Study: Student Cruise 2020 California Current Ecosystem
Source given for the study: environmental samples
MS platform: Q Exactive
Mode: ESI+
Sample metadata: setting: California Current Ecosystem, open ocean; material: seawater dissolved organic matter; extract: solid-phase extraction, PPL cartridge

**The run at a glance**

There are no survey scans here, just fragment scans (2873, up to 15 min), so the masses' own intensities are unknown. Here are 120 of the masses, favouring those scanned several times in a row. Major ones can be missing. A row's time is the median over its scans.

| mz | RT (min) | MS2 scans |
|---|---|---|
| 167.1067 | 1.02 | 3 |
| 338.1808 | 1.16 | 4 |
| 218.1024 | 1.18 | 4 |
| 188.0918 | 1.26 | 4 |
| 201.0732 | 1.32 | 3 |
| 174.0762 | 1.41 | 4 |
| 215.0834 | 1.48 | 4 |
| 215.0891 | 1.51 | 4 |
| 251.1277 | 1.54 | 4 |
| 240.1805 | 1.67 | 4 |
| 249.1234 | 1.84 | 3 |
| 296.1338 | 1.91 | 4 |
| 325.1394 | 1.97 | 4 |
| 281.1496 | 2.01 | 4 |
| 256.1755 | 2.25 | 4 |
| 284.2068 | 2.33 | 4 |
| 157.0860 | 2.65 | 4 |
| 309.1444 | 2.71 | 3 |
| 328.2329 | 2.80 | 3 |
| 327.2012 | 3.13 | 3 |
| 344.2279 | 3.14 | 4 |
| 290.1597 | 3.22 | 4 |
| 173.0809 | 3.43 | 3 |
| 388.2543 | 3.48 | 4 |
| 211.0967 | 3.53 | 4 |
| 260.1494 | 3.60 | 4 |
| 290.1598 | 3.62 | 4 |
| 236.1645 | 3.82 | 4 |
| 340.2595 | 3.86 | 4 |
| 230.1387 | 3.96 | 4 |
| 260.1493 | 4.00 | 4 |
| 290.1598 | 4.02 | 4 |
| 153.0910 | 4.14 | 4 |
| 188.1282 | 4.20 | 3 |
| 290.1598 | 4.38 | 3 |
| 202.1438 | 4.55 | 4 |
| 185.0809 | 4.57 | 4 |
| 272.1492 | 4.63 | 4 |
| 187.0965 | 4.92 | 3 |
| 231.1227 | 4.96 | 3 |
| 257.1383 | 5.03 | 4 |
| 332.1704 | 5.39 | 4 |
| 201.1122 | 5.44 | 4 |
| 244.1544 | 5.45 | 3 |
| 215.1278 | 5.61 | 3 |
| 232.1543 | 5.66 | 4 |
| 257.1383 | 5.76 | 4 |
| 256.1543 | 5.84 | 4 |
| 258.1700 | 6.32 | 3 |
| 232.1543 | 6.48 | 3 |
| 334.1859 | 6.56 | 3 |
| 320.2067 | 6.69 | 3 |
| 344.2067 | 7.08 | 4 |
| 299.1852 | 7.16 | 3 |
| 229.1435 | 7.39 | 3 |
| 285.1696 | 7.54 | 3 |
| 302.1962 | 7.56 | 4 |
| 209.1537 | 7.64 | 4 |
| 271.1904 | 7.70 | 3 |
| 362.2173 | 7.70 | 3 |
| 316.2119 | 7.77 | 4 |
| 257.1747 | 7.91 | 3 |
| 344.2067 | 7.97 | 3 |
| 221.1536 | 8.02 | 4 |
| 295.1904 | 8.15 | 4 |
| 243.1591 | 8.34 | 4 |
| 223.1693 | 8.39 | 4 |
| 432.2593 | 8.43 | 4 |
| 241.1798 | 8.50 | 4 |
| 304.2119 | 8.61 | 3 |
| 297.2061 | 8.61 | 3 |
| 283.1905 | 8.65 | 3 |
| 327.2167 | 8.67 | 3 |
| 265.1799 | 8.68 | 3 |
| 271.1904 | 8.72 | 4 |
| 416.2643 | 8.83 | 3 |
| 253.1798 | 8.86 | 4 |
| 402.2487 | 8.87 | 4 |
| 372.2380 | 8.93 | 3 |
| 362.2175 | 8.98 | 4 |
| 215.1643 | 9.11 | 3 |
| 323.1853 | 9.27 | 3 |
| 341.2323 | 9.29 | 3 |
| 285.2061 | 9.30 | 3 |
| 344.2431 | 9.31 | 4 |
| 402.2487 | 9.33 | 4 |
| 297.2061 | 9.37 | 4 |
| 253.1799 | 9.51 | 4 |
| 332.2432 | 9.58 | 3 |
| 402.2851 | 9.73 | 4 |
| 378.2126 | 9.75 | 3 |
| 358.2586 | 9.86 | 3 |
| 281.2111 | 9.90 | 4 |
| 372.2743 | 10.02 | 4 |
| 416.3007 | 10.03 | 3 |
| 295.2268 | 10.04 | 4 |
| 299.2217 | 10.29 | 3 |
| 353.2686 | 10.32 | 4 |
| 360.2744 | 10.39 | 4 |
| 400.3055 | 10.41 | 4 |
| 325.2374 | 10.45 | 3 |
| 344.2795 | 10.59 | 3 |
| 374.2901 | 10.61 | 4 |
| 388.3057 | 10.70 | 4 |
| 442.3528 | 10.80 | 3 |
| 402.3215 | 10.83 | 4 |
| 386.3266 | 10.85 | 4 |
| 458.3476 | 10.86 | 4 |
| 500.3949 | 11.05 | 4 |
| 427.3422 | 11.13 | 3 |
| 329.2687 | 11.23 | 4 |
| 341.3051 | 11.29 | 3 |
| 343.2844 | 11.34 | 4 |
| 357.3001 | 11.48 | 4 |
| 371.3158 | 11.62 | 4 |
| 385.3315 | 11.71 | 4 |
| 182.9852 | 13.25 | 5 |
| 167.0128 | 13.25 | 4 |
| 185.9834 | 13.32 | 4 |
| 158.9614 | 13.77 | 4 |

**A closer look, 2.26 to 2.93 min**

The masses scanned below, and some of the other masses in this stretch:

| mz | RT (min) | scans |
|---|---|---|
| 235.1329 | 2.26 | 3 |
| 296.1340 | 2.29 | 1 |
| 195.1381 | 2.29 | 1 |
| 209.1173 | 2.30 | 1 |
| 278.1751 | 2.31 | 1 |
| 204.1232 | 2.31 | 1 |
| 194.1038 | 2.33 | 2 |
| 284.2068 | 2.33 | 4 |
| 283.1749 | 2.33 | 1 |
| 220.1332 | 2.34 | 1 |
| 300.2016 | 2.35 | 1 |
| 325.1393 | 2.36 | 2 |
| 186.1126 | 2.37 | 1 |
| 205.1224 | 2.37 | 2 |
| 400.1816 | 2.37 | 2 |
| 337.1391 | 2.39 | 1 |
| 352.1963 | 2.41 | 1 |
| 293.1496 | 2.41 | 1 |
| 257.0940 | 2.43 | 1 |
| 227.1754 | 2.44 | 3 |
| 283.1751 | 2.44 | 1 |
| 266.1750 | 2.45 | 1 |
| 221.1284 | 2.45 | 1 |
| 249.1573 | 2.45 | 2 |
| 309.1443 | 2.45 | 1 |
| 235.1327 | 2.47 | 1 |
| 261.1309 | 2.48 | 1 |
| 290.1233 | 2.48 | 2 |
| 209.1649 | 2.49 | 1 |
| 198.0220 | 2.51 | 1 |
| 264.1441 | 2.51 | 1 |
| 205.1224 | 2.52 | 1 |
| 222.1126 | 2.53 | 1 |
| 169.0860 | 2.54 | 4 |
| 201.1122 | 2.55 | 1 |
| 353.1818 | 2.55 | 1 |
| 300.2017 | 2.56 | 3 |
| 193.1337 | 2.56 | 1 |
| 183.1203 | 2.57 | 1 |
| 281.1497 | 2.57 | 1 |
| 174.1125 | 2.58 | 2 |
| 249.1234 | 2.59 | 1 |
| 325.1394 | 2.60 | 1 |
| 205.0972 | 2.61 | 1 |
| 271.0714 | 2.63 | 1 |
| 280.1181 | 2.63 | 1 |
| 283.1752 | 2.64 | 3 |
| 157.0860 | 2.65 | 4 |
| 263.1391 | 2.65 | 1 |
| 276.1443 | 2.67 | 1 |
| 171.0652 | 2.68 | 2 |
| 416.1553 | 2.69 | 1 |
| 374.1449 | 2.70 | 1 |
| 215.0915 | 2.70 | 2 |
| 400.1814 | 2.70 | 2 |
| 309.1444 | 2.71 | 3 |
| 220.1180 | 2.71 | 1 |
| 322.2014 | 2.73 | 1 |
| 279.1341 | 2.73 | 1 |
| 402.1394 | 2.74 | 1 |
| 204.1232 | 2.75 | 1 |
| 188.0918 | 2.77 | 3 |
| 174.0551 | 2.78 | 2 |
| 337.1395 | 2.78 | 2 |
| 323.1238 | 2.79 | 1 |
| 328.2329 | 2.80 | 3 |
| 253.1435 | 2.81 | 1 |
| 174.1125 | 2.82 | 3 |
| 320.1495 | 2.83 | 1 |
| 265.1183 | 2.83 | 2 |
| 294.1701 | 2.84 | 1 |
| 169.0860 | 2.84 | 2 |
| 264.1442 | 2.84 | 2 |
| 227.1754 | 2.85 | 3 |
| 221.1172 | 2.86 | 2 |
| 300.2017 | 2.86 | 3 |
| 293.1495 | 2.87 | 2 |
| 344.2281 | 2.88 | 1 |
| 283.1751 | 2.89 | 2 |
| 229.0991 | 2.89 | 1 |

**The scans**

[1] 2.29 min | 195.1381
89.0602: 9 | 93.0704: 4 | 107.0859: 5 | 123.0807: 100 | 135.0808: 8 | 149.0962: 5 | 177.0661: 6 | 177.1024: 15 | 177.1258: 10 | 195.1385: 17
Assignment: Likely formula C12H18O2 ([M+H]+, ion C12H19O2+). Confidence 0.76.
Fragment ions:
- m/z 93.0704 C7H9+ (C5H10O2 lost)
- m/z 107.0859 C8H11+ (C4H8O2 lost)
- m/z 149.0962 C10H13O+ (C2H6O lost)
- m/z 195.1385 precursor

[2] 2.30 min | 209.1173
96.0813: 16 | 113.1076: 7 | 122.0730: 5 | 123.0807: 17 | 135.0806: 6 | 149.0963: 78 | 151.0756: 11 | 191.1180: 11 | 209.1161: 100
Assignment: Neutral losses: C2H4O2 to 149.0963. Small ions: 149.0963 C10H13O+, 113.1076 C6H13N2+.

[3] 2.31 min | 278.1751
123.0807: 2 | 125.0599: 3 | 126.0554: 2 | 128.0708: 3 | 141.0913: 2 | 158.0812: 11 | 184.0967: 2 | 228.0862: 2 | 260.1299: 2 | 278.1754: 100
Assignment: Ion formula C16H24NO3+; adduct and structure open. Confidence 0.99.
Fragment ions:
- m/z 125.0599 C7H9O2+ (C9H15NO lost)
- m/z 126.0554 C6H8NO2+ (C10H16O lost)
- m/z 128.0708 C6H10NO2+ (C10H14O lost)
- m/z 141.0913 C8H13O2+ (C8H11NO lost)
- m/z 158.0812 C7H12NO3+ (C9H12 lost)
- m/z 184.0967 C9H14NO3+ (C7H10 lost)
- m/z 278.1754 precursor

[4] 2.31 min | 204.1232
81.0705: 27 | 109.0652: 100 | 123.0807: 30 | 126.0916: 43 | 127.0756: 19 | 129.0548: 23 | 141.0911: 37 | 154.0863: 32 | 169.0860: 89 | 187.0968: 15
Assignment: Ion formula C9H18NO4+; adduct and structure open. Confidence 1.00.
Fragment ions:
- m/z 81.0705 C6H9+ (C3H9NO4 lost)
- m/z 109.0652 C7H9O+
- m/z 127.0756 C7H11O2+ (C2H7NO2 lost)
- m/z 129.0548 C6H9O3+ (C3H9NO lost)
- m/z 141.0911 C8H13O2+ (CH5NO2 lost)
- m/z 154.0863 C8H12NO2+
- m/z 169.0860 C9H13O3+ (H2O + NH3 lost)
- m/z 187.0968 C9H15O4+ (NH3 lost)

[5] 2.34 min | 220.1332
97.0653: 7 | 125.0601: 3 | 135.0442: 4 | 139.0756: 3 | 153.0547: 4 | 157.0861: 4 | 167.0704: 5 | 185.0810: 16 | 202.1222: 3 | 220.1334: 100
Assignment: Ion formula C13H18NO2+; adduct and structure open.

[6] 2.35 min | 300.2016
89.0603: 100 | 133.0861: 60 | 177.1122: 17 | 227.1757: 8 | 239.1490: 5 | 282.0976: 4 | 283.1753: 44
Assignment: [M+NH4]+ of C12H26O7: Hexaethylene glycol, OCCOCCOCCOCCOCCOCCO. Confidence 0.93.
Fragment ions:
- m/z 89.0603 C4H9O2+ (*CCOCCO)
- m/z 239.1490 C10H23O6+ (*OCCOCCOCCOCCOCCO)
- m/z 283.1753 C12H27O7+ (NH3 lost)
Candidates for C12H26O7 [M+NH4]+, with the chance of each:
- 93% Hexaethylene glycol, OCCOCCOCCOCCOCCOCCO
- 7% none of these

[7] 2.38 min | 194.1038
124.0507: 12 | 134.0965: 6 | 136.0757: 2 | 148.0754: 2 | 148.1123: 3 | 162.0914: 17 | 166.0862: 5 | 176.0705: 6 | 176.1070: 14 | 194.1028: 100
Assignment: Best ion formula, uncertain: C8H12N5O+.

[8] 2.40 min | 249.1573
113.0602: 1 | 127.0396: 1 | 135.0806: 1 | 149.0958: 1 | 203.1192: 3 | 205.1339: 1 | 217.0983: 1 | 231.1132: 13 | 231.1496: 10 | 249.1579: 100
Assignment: Ion formula C12H22N2NaO2+; adduct and structure open. This ion alone may not settle the call.

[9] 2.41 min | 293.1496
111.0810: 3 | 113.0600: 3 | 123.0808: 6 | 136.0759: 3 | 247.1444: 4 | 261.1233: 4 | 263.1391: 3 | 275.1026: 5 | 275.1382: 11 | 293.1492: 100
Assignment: Best ion formula, uncertain: C15H21N2O4+. Confidence 0.64.
Fragment ions:
- m/z 111.0810 C7H11O+ (C8H10N2O3 lost)
- m/z 113.0600 C6H9O2+ (C9H12N2O2 lost)
- m/z 136.0759 C8H10NO+ (C7H11NO3 lost)
- m/z 247.1444 C14H19N2O2+ (CH2O2 lost)
- m/z 261.1233 C14H17N2O3+ (CH4O lost)
- m/z 263.1391 C14H19N2O3+ (CH2O lost)
- m/z 293.1492 precursor

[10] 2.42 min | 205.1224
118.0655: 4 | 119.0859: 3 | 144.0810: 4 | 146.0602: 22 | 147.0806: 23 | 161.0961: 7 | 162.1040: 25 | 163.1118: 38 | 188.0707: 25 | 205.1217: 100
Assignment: Likely formula C13H16O2 ([M+H]+, ion C13H17O2+). Confidence 0.78.
Fragment ions:
- m/z 119.0859 C9H11+ (C4H6O2 lost)
- m/z 147.0806 C10H11O+ (C3H6O lost)
- m/z 161.0961 C11H13O+ (C2H4O lost)
- m/z 162.1040 C11H14O+•
- m/z 163.1118 C11H15O+ (C2H2O lost)
- m/z 205.1217 precursor
Candidates for C13H16O2 [M+H]+, with the chance of each:
- 13% CC(=O)C=C=C1C(C)=CC(=O)CC1(C)C
- 87% none of these

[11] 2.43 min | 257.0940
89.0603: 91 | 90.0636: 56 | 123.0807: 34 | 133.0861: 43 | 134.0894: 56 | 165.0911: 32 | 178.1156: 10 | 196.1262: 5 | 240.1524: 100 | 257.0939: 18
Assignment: Small ions: 89.0603 C4H9O2+. Possible markers: 89.0603 (polyethylene glycol unit).

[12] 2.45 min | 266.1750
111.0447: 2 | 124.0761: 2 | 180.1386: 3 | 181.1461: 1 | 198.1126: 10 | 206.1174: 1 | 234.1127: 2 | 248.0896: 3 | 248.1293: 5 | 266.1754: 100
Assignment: Likely formula C15H23NO3 ([M+H]+, ion C15H24NO3+). A better scan would help confirm this. Confidence 0.78.
Fragment ions:
- m/z 111.0447 C6H7O2+ (C9H17NO lost)
- m/z 124.0761 C7H10NO+ (C8H14O2 lost)
- m/z 180.1386 C11H18NO+ (C4H6O2 lost)
- m/z 198.1126 C10H16NO3+ (C5H8 lost)
- m/z 206.1174 C12H16NO2+ (C3H8O lost)
- m/z 266.1754 precursor
Candidates for C15H23NO3 [M+H]+, with the chance of each:
- 19% Etilefrine pivalate, CCNCC(O)c1cccc(OC(=O)C(C)(C)C)c1
- 4% COCCCN1CC(C)(C)Oc2ccc(CO)cc21
- 77% none of these

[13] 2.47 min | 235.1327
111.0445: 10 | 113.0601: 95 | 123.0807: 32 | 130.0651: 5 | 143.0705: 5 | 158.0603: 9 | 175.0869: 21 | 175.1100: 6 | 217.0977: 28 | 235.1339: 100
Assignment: Likely formula C14H18O3 ([M+H]+, ion C14H19O3+). Confidence 0.76.
Fragment ions:
- m/z 111.0445 C6H7O2+ (C8H12O lost)
- m/z 113.0601 C6H9O2+ (C8H10O lost)
- m/z 143.0705 C7H11O3+ (C7H8 lost)
- m/z 235.1339 precursor

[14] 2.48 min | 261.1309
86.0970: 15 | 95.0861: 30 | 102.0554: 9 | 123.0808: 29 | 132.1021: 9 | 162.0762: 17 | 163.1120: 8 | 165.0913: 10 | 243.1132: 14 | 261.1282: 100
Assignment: Small ions: 163.1120 C11H15O+, 132.1021 C6H14NO2+, 102.0554 C4H8NO2+, 95.0861 C7H11+, 86.0970 C5H12N+. Possible markers: 86.0970 (leucine or isoleucine immonium).

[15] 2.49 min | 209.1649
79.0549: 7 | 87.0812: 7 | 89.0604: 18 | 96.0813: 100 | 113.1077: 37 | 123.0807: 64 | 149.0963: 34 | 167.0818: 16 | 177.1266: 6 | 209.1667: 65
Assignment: Best ion formula, uncertain: C12H21N2O+. Confidence 0.88.
Fragment ions:
- m/z 79.0549 C6H7+ (C6H14N2O lost)
- m/z 87.0812 C5H11O+ (C7H10N2 lost)
- m/z 96.0813 C6H10N+ (C6H11NO lost)
- m/z 113.1077 C6H13N2+ (C6H8O lost)
- m/z 149.0963 C10H13O+ (C2H8N2 lost)
- m/z 209.1667 precursor

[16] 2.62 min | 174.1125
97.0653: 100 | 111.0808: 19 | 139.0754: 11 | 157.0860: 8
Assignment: Likely formula C8H12O3 ([M+NH4]+, ion C8H16NO3+). Confidence 0.95.
Fragment ions:
- m/z 97.0653 C6H9O+ (C2H7NO2 lost)
- m/z 111.0808 C7H11O+ (CH5NO2 lost)
- m/z 139.0754 C8H11O2+ (H2O + NH3 lost)
- m/z 157.0860 C8H13O3+ (NH3 lost)

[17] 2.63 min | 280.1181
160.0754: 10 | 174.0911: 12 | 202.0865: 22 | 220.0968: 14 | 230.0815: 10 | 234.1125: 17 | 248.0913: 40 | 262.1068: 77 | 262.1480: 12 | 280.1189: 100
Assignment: Ion formula C14H18NO5+; adduct and structure open.

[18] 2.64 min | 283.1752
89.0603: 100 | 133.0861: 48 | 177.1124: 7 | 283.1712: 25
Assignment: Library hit: Hexaethylene glycol; C12H26O7; [M+H]+; OCCOCCOCCOCCOCCOCCO.
Fragment ions:
- m/z 89.0603 C4H9O2+ (*CCOCCO)
- m/z 177.1124 C8H17O4+ (*CCOCCOCCOCCO)

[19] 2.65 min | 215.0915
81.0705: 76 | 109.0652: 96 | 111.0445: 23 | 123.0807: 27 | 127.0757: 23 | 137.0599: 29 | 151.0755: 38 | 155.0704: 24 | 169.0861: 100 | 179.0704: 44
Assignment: Likely formula C10H14O5 ([M+H]+, ion C10H15O5+). Confidence 0.87.
Fragment ions:
- m/z 81.0705 C6H9+ (C4H6O5 lost)
- m/z 109.0652 C7H9O+ (C3H6O4 lost)
- m/z 111.0445 C6H7O2+ (C4H8O3 lost)
- m/z 127.0757 C7H11O2+ (C3H4O3 lost)
- m/z 137.0599 C8H9O2+ (C2H6O3 lost)
- m/z 151.0755 C9H11O2+ (CH2O2 + H2O lost)
- m/z 155.0704 C8H11O3+ (C2H4O2 lost)
- m/z 169.0861 C9H13O3+ (CH2O2 lost)
- m/z 179.0704 C10H11O3+ (2 H2O lost)

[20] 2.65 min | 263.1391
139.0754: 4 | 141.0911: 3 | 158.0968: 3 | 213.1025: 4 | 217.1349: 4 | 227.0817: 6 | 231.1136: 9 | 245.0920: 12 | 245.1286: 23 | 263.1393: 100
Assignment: Ion formula C14H19N2O3+; adduct and structure open. Confidence 1.00.
Fragment ions:
- m/z 139.0754 C8H11O2+ (C6H8N2O lost)
- m/z 141.0911 C8H13O2+ (C6H6N2O lost)
- m/z 158.0968 C11H12N+ (C3H7NO3 lost)
- m/z 213.1025 C13H13N2O+
- m/z 217.1349 C13H17N2O+ (CH2O2 lost)
- m/z 231.1136 C13H15N2O2+ (CH4O lost)
- m/z 245.1286 C14H17N2O2+ (H2O lost)
- m/z 263.1393 precursor

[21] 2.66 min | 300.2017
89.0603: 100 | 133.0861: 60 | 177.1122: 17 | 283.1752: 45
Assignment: [M+NH4]+ of C12H26O7: Hexaethylene glycol, OCCOCCOCCOCCOCCOCCO. Confidence 0.95.
Fragment ions:
- m/z 89.0603 C4H9O2+ (*CCOCCO)
- m/z 283.1752 C12H27O7+ (NH3 lost)
Candidates for C12H26O7 [M+NH4]+, with the chance of each:
- 95% Hexaethylene glycol, OCCOCCOCCOCCOCCOCCO
- 5% none of these

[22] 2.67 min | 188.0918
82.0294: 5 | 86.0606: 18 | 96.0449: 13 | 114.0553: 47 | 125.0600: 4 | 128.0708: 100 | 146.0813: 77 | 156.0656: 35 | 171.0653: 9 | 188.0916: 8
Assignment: Likely formula C8H13NO4 ([M+H]+, ion C8H14NO4+). Confidence 0.89.
Fragment ions:
- m/z 82.0294 C4H4NO+ (C4H10O3 lost)
- m/z 86.0606 C4H8NO+ (C4H6O3 lost)
- m/z 96.0449 C5H6NO+ (C3H8O3 lost)
- m/z 114.0553 C5H8NO2+ (C3H6O2 lost)
- m/z 125.0600 C7H9O2+ (CH5NO2 lost)
- m/z 128.0708 C6H10NO2+ (C2H4O2 lost)
- m/z 146.0813 C6H12NO3+ (C2H2O lost)
- m/z 156.0656 C7H10NO3+ (CH4O lost)
- m/z 171.0653 C8H11O4+ (NH3 lost)
- m/z 188.0916 precursor
Candidates for C8H13NO4 [M+H]+, with the chance of each:
- 9% methyl (2S,4R)-1-acetyl-4-hydroxypyrrolidine-2-carboxylate, COC(=O)C1CC(O)CN1C(C)=O
- 6% methyl (Z)-2-acetamido-4-methoxybut-2-enoate, COCC=C(NC(C)=O)C(=O)OC
- 85% none of these

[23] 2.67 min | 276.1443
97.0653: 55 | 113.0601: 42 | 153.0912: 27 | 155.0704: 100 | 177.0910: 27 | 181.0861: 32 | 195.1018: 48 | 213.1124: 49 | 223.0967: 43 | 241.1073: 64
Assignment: Ion formula C12H22NO6+; adduct and structure open. Confidence 1.00.
Fragment ions:
- m/z 97.0653 C6H9O+ (C6H13NO5 lost)
- m/z 113.0601 C6H9O2+ (C6H13NO4 lost)
- m/z 153.0912 C9H13O2+ (C3H9NO4 lost)
- m/z 155.0704 C8H11O3+ (C4H11NO3 lost)
- m/z 177.0910 C11H13O2+
- m/z 181.0861 C10H13O3+
- m/z 195.1018 C11H15O3+
- m/z 213.1124 C11H17O4+ (CH5NO2 lost)
- m/z 223.0967 C12H15O4+ (2 H2O + NH3 lost)
- m/z 241.1073 C12H17O5+ (H2O + NH3 lost)

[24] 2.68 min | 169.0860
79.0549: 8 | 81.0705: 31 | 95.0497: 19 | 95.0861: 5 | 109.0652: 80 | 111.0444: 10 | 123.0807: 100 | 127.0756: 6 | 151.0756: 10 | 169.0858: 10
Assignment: Ion formula C9H13O3+; adduct and structure open. Confidence 1.00.
Fragment ions:
- m/z 79.0549 C6H7+ (C3H6O3 lost)
- m/z 81.0705 C6H9+ (C3H4O3 lost)
- m/z 95.0497 C6H7O+ (C3H6O2 lost)
- m/z 95.0861 C7H11+ (C2H2O3 lost)
- m/z 109.0652 C7H9O+ (C2H4O2 lost)
- m/z 111.0444 C6H7O2+ (C3H6O lost)
- m/z 127.0756 C7H11O2+ (C2H2O lost)
- m/z 151.0756 C9H11O2+ (H2O lost)
- m/z 169.0858 precursor

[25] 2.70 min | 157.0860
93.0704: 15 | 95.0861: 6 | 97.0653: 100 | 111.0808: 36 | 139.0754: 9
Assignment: Comes out with scan 16, and the two masses fit one molecule, C8H12O3, as [M+NH4]+ there and [M+H]+ here. So this ion is probably C8H13O3+.
Fragment ions:
- m/z 93.0704 C7H9+ (CH2O2 + H2O lost)
- m/z 95.0861 C7H11+ (CH2O3 lost)
- m/z 97.0653 C6H9O+ (C2H4O2 lost)
- m/z 111.0808 C7H11O+ (CH2O2 lost)

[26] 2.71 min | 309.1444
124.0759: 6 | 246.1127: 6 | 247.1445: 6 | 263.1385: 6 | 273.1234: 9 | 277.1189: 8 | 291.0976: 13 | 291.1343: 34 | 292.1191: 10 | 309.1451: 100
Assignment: Ion formula C15H21N2O5+; adduct and structure open. Confidence 0.99.
Fragment ions:
- m/z 124.0759 C7H10NO+ (C8H11NO4 lost)
- m/z 246.1127 C14H16NO3+ (CH5NO2 lost)
- m/z 247.1445 C14H19N2O2+ (CH2O3 lost)
- m/z 273.1234 C15H17N2O3+ (2 H2O lost)
- m/z 277.1189 C14H17N2O4+ (CH4O lost)
- m/z 291.1343 C15H19N2O4+ (H2O lost)
- m/z 292.1191 C15H18NO5+ (NH3 lost)
- m/z 309.1451 precursor

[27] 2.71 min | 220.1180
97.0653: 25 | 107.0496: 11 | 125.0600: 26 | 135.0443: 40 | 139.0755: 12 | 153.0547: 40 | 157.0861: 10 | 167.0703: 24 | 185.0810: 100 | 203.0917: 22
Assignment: Likely formula C9H14O5 ([M+NH4]+, ion C9H18NO5+). Confidence 0.96.
Fragment ions:
- m/z 97.0653 C6H9O+ (C3H9NO4 lost)
- m/z 107.0496 C7H7O+
- m/z 125.0600 C7H9O2+
- m/z 135.0443 C8H7O2+
- m/z 139.0755 C8H11O2+
- m/z 153.0547 C8H9O3+
- m/z 157.0861 C8H13O3+ (CH5NO2 lost)
- m/z 167.0703 C9H11O3+ (2 H2O + NH3 lost)
- m/z 185.0810 C9H13O4+ (H2O + NH3 lost)
- m/z 203.0917 C9H15O5+ (NH3 lost)

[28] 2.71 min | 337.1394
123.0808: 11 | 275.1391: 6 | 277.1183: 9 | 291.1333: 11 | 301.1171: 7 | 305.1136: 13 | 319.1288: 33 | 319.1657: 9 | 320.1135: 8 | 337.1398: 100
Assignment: Ion formula C16H21N2O6+; adduct and structure open. Confidence 0.99.
Fragment ions:
- m/z 275.1391 C15H19N2O3+ (CH2O3 lost)
- m/z 277.1183 C14H17N2O4+ (C2H4O2 lost)
- m/z 305.1136 C15H17N2O5+ (CH4O lost)
- m/z 319.1288 C16H19N2O5+ (H2O lost)
- m/z 320.1135 C16H18NO6+ (NH3 lost)
- m/z 337.1398 precursor

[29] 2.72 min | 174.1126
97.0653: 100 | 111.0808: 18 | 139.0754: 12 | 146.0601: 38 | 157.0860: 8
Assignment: Likely formula C8H12O3 ([M+NH4]+, ion C8H16NO3+). Confidence 0.94.
Fragment ions:
- m/z 97.0653 C6H9O+ (C2H7NO2 lost)
- m/z 111.0808 C7H11O+ (CH5NO2 lost)
- m/z 139.0754 C8H11O2+ (H2O + NH3 lost)
- m/z 157.0860 C8H13O3+ (NH3 lost)

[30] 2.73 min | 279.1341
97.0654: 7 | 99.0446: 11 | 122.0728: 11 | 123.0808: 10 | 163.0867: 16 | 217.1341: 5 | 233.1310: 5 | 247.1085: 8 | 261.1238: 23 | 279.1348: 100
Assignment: Ion formula C14H19N2O4+; adduct and structure open. Confidence 0.95.
Fragment ions:
- m/z 97.0654 C6H9O+ (C8H10N2O3 lost)
- m/z 99.0446 C5H7O2+ (C9H12N2O2 lost)
- m/z 122.0728 C8H10O+•
- m/z 163.0867 C9H11N2O+ (C5H8O3 lost)
- m/z 217.1341 C13H17N2O+ (CH2O3 lost)
- m/z 247.1085 C13H15N2O3+ (CH4O lost)
- m/z 261.1238 C14H17N2O3+ (H2O lost)
- m/z 279.1348 precursor

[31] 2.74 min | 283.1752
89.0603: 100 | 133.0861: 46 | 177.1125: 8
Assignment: Hexaethylene glycol, C12H26O7, [M+H]+, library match (level 2). SMILES OCCOCCOCCOCCOCCOCCO.
Fragment ions:
- m/z 89.0603 C4H9O2+ (*CCOCCO)
- m/z 177.1125 C8H17O4+ (*CCOCCOCCOCCO)

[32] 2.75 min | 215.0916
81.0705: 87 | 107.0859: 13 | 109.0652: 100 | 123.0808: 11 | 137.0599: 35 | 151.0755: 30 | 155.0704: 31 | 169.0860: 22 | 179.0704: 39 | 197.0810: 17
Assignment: Likely formula C10H14O5 ([M+H]+, ion C10H15O5+). Confidence 0.87.
Fragment ions:
- m/z 81.0705 C6H9+ (C4H6O5 lost)
- m/z 107.0859 C8H11+ (C2H4O5 lost)
- m/z 109.0652 C7H9O+ (C3H6O4 lost)
- m/z 137.0599 C8H9O2+ (C2H6O3 lost)
- m/z 151.0755 C9H11O2+ (CH2O2 + H2O lost)
- m/z 155.0704 C8H11O3+ (C2H4O2 lost)
- m/z 169.0860 C9H13O3+ (CH2O2 lost)
- m/z 179.0704 C10H11O3+ (2 H2O lost)
- m/z 197.0810 C10H13O4+ (H2O lost)

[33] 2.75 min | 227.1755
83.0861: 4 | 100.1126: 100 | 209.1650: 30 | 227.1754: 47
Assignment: Ion formula C12H23N2O2+; adduct and structure open. Confidence 1.00.
Fragment ions:
- m/z 83.0861 C6H11+ (C6H12N2O2 lost)
- m/z 100.1126 C6H14N+ (C6H9NO2 lost)
- m/z 209.1650 C12H21N2O+ (H2O lost)
- m/z 227.1754 precursor

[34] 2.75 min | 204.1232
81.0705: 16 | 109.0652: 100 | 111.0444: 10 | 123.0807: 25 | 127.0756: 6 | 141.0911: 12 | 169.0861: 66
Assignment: Ion formula C9H18NO4+; adduct and structure open. Confidence 1.00.
Fragment ions:
- m/z 81.0705 C6H9+ (C3H9NO4 lost)
- m/z 109.0652 C7H9O+
- m/z 111.0444 C6H7O2+
- m/z 127.0756 C7H11O2+ (C2H7NO2 lost)
- m/z 141.0911 C8H13O2+ (CH5NO2 lost)
- m/z 169.0861 C9H13O3+ (H2O + NH3 lost)

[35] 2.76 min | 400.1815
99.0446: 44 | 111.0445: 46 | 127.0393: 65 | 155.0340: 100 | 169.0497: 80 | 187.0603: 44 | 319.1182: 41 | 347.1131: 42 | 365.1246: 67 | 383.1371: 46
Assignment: Likely formula C15H26O11 ([M+NH4]+, ion C15H30NO11+). Confidence 0.95. Class: Organooxygen compounds.
Fragment ions:
- m/z 99.0446 C5H7O2+
- m/z 111.0445 C6H7O2+
- m/z 127.0393 C6H7O3+
- m/z 155.0340 C7H7O4+
- m/z 169.0497 C8H9O4+
- m/z 187.0603 C8H11O5+

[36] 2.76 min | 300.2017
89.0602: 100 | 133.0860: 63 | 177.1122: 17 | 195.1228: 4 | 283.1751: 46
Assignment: [M+NH4]+ of C12H26O7: Hexaethylene glycol, OCCOCCOCCOCCOCCOCCO. Confidence 0.95. Class: Organooxygen compounds.
Fragment ions:
- m/z 89.0602 C4H9O2+ (*CCOCCO)
- m/z 195.1228 C8H19O5+ (*OCCOCCOCCOCCO)
- m/z 283.1751 C12H27O7+ (NH3 lost)
Candidates for C12H26O7 [M+NH4]+, with the chance of each:
- 95% Hexaethylene glycol, OCCOCCOCCOCCOCCOCCO
- 5% none of these

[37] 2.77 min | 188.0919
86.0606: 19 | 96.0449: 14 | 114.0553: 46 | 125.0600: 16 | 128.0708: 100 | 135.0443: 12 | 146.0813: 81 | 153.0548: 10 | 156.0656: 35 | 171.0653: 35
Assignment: Likely formula C8H13NO4 ([M+H]+, ion C8H14NO4+). Confidence 0.87.
Fragment ions:
- m/z 86.0606 C4H8NO+ (C4H6O3 lost)
- m/z 96.0449 C5H6NO+ (C3H8O3 lost)
- m/z 114.0553 C5H8NO2+ (C3H6O2 lost)
- m/z 125.0600 C7H9O2+ (CH5NO2 lost)
- m/z 128.0708 C6H10NO2+ (C2H4O2 lost)
- m/z 135.0443 C8H7O2+ (2 H2O + NH3 lost)
- m/z 146.0813 C6H12NO3+ (C2H2O lost)
- m/z 153.0548 C8H9O3+ (H2O + NH3 lost)
- m/z 156.0656 C7H10NO3+ (CH4O lost)
- m/z 171.0653 C8H11O4+ (NH3 lost)
Candidates for C8H13NO4 [M+H]+, with the chance of each:
- 9% methyl (2S,4R)-1-acetyl-4-hydroxypyrrolidine-2-carboxylate, COC(=O)C1CC(O)CN1C(C)=O
- 6% methyl (Z)-2-acetamido-4-methoxybut-2-enoate, COCC=C(NC(C)=O)C(=O)OC
- 85% none of these

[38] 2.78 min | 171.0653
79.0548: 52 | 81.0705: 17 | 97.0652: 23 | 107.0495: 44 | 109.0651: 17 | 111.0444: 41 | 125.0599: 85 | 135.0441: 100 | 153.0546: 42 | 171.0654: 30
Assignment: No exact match. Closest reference: Hydroxyphenyllactic acid, O=C(O)C(O)Cc1ccc(O)cc1 ([M+H]+ 183.0652), shifted by -12.0000 (-C). Likely C8H10O4, observed as [M+H]+. Treat the relationship as a lead only.
Fragment ions:
- m/z 79.0548 C6H7+ (C2H4O4 lost)
- m/z 81.0705 C6H9+ (C2H2O4 lost)
- m/z 97.0652 C6H9O+ (C2H2O3 lost)
- m/z 107.0495 C7H7O+ (CH2O2 + H2O lost)
- m/z 109.0651 C7H9O+ (CH2O3 lost)
- m/z 111.0444 C6H7O2+ (C2H4O2 lost)
- m/z 125.0599 C7H9O2+ (CH2O2 lost)
- m/z 135.0441 C8H7O2+ (2 H2O lost)
- m/z 153.0546 C8H9O3+ (H2O lost)
- m/z 171.0654 precursor

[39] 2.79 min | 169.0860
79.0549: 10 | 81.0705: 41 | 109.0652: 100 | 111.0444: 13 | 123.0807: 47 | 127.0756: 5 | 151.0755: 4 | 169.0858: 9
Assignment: Ion formula C9H13O3+; adduct and structure open. Confidence 1.00.
Fragment ions:
- m/z 79.0549 C6H7+ (C3H6O3 lost)
- m/z 81.0705 C6H9+ (C3H4O3 lost)
- m/z 109.0652 C7H9O+ (C2H4O2 lost)
- m/z 111.0444 C6H7O2+ (C3H6O lost)
- m/z 127.0756 C7H11O2+ (C2H2O lost)
- m/z 151.0755 C9H11O2+ (H2O lost)
- m/z 169.0858 precursor

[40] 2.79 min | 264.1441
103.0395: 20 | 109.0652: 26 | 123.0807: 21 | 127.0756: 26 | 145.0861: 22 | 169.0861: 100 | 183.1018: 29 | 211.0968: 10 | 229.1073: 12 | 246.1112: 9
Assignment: Likely formula C11H18O6 ([M+NH4]+, ion C11H22NO6+). Confidence 0.97.
Fragment ions:
- m/z 103.0395 C4H7O3+ (C7H15NO3 lost)
- m/z 109.0652 C7H9O+
- m/z 127.0756 C7H11O2+ (C4H11NO4 lost)
- m/z 145.0861 C7H13O3+ (C4H9NO3 lost)
- m/z 169.0861 C9H13O3+
- m/z 183.1018 C10H15O3+
- m/z 211.0968 C11H15O4+ (2 H2O + NH3 lost)
- m/z 229.1073 C11H17O5+ (H2O + NH3 lost)

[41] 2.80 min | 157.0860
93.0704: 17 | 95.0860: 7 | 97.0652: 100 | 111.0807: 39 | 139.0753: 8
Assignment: Appears at about the same time as scan 16, and together they fit one molecule, C8H12O3, as [M+NH4]+ there and [M+H]+ here. The ion is then C8H13O3+.
Fragment ions:
- m/z 93.0704 C7H9+ (CH2O2 + H2O lost)
- m/z 95.0860 C7H11+ (CH2O3 lost)
- m/z 97.0652 C6H9O+ (C2H4O2 lost)
- m/z 111.0807 C7H11O+ (CH2O2 lost)
- m/z 139.0753 C8H11O2+ (H2O lost)

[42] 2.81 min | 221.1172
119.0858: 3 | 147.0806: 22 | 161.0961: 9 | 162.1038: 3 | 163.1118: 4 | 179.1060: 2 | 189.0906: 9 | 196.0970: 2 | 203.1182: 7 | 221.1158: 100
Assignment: Neutral losses: CH4O to 189.0906, C2H4O2 to 161.0961. Small ions: 163.1118 C11H15O+, 161.0961 C11H13O+, 147.0806 C10H11O+, 119.0858 C9H11+.

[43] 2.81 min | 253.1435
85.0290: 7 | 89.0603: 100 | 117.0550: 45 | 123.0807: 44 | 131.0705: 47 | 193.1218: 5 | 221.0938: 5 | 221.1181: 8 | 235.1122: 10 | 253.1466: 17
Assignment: Ion formula C14H21O4+; adduct and structure open. Confidence 0.98.
Fragment ions:
- m/z 85.0290 C4H5O2+ (C10H16O2 lost)
- m/z 117.0550 C5H9O3+ (C9H12O lost)
- m/z 131.0705 C6H11O3+ (C8H10O lost)
- m/z 221.1181 C13H17O3+ (CH4O lost)
- m/z 253.1466 precursor

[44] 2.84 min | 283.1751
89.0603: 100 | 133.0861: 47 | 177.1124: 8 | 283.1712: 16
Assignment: Elutes with scan 36, and together they fit one molecule, C12H26O7, as [M+NH4]+ there and [M+H]+ here. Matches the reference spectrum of Hexaethylene glycol. Formula C12H26O7, ion [M+H]+, structure OCCOCCOCCOCCOCCOCCO.
Fragment ions:
- m/z 89.0603 C4H9O2+ (*CCOCCO)
- m/z 177.1124 C8H17O4+ (*CCOCCOCCOCCO)

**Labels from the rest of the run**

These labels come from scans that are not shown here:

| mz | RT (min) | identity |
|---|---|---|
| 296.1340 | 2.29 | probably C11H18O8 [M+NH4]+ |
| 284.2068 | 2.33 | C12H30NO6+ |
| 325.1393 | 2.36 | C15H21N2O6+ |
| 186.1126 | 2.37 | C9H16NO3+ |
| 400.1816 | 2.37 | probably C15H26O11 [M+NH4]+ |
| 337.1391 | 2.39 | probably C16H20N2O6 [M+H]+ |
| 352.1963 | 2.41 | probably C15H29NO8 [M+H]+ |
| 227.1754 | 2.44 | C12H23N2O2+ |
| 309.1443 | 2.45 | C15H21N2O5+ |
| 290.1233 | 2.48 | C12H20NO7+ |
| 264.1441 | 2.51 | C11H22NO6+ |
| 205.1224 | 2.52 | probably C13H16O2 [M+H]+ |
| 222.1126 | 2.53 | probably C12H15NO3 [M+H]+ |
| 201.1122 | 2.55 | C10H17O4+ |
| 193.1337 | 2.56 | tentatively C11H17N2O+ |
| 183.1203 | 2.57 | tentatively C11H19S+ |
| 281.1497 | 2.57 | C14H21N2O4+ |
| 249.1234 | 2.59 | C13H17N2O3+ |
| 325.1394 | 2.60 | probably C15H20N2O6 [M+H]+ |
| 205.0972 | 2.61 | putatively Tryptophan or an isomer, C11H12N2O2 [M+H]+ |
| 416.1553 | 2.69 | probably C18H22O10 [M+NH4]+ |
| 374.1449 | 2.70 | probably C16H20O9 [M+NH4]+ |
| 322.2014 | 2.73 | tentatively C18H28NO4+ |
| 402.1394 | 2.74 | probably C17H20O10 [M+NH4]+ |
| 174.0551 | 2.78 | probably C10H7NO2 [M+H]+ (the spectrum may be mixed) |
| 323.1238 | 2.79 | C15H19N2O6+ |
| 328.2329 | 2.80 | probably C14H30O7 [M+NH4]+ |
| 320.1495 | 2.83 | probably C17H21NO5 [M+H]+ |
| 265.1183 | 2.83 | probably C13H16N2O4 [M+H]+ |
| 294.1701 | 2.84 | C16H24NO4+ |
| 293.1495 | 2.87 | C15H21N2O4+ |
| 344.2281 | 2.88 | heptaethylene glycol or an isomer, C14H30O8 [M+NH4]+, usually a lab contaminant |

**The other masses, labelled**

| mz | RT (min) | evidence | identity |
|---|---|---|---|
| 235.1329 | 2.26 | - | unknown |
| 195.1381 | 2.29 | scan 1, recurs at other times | probably C12H18O2 [M+H]+ (perhaps background, or a peak's tail) |
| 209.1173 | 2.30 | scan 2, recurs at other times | unknown (perhaps background, or a peak's tail) |
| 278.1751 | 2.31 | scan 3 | C16H24NO3+ |
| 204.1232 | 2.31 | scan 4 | C9H18NO4+ |
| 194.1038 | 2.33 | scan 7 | tentatively C8H12N5O+ |
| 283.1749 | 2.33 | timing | probably [M+H]+ of the molecule that gives 300.2016 (Hexaethylene glycol), usually a lab contaminant |
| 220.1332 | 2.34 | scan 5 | probably C13H18NO2+ |
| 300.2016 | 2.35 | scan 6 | Hexaethylene glycol, C12H26O7 [M+NH4]+, usually a lab contaminant |
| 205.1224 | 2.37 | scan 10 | probably C13H16O2 [M+H]+ |
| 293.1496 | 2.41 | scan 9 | tentatively C15H21N2O4+ |
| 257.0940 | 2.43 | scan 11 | unknown |
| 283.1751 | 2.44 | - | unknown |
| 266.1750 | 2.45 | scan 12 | probably C15H23NO3 [M+H]+ |
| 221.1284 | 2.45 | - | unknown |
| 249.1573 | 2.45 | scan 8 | probably C12H22N2NaO2+ |
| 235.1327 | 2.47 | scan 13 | probably C14H18O3 [M+H]+ |
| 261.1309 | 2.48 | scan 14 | unknown |
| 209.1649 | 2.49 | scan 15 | tentatively C12H21N2O+ |
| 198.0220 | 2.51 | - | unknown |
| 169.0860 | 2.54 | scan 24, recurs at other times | C9H13O3+ (perhaps background, or a peak's tail) |
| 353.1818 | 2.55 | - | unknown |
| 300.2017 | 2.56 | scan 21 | Hexaethylene glycol, C12H26O7 [M+NH4]+, usually a lab contaminant |
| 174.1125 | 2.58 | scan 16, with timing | probably [M+NH4]+ of the molecule that gives 157.0860 (C8H12O3) |
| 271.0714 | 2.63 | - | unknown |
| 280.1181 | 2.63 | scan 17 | probably C14H18NO5+ |
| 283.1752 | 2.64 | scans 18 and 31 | putatively Hexaethylene glycol, C12H26O7 [M+H]+, usually a lab contaminant |
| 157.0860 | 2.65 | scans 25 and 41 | probably C8H12O3 [M+H]+ |
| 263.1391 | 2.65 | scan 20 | C14H19N2O3+ |
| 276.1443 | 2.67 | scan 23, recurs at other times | C12H22NO6+ (perhaps background, or a peak's tail) |
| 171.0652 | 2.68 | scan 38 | probably C8H10O4 [M+H]+ |
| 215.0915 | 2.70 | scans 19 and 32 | probably C10H14O5 [M+H]+ |
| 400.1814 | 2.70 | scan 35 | probably C15H26O11 [M+NH4]+ |
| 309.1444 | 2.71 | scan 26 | C15H21N2O5+ |
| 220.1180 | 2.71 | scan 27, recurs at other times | probably C9H14O5 [M+NH4]+ (perhaps background, or a peak's tail) |
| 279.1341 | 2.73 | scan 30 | C14H19N2O4+ |
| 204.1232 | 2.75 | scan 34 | C9H18NO4+ |
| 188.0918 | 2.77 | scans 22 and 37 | probably C8H13NO4 [M+H]+ |
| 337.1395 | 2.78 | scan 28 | C16H21N2O6+ |
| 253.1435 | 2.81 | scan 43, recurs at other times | C14H21O4+ (perhaps background, or a peak's tail) |
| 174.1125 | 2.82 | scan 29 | probably C8H12O3 [M+NH4]+ |
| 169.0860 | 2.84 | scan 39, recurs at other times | C9H13O3+ (perhaps background, or a peak's tail) |
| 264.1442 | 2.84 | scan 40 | probably C11H18O6 [M+NH4]+ |
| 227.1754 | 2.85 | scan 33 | C12H23N2O2+ |
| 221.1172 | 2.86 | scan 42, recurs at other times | unknown (perhaps background, or a peak's tail) |
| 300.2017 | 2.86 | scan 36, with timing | probably [M+NH4]+ of the molecule that gives 283.1751 (putatively Hexaethylene glycol), usually a lab contaminant |
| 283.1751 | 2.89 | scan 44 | putatively Hexaethylene glycol, C12H26O7 [M+H]+, usually a lab contaminant |
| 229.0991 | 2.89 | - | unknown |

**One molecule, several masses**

- At 2.35 min, 2 masses probably come from one molecule, Hexaethylene glycol (C12H26O7), usually a lab contaminant: 300.2016 [M+NH4]+ and 283.1749 [M+H]+.
- At 2.65 min, 2 masses probably come from one molecule, C8H12O3: 157.0860 [M+H]+ and 174.1125 [M+NH4]+.
- At 2.89 min, 2 masses probably come from one molecule, putatively Hexaethylene glycol (C12H26O7), usually a lab contaminant: 283.1751 [M+H]+ and 300.2017 [M+NH4]+.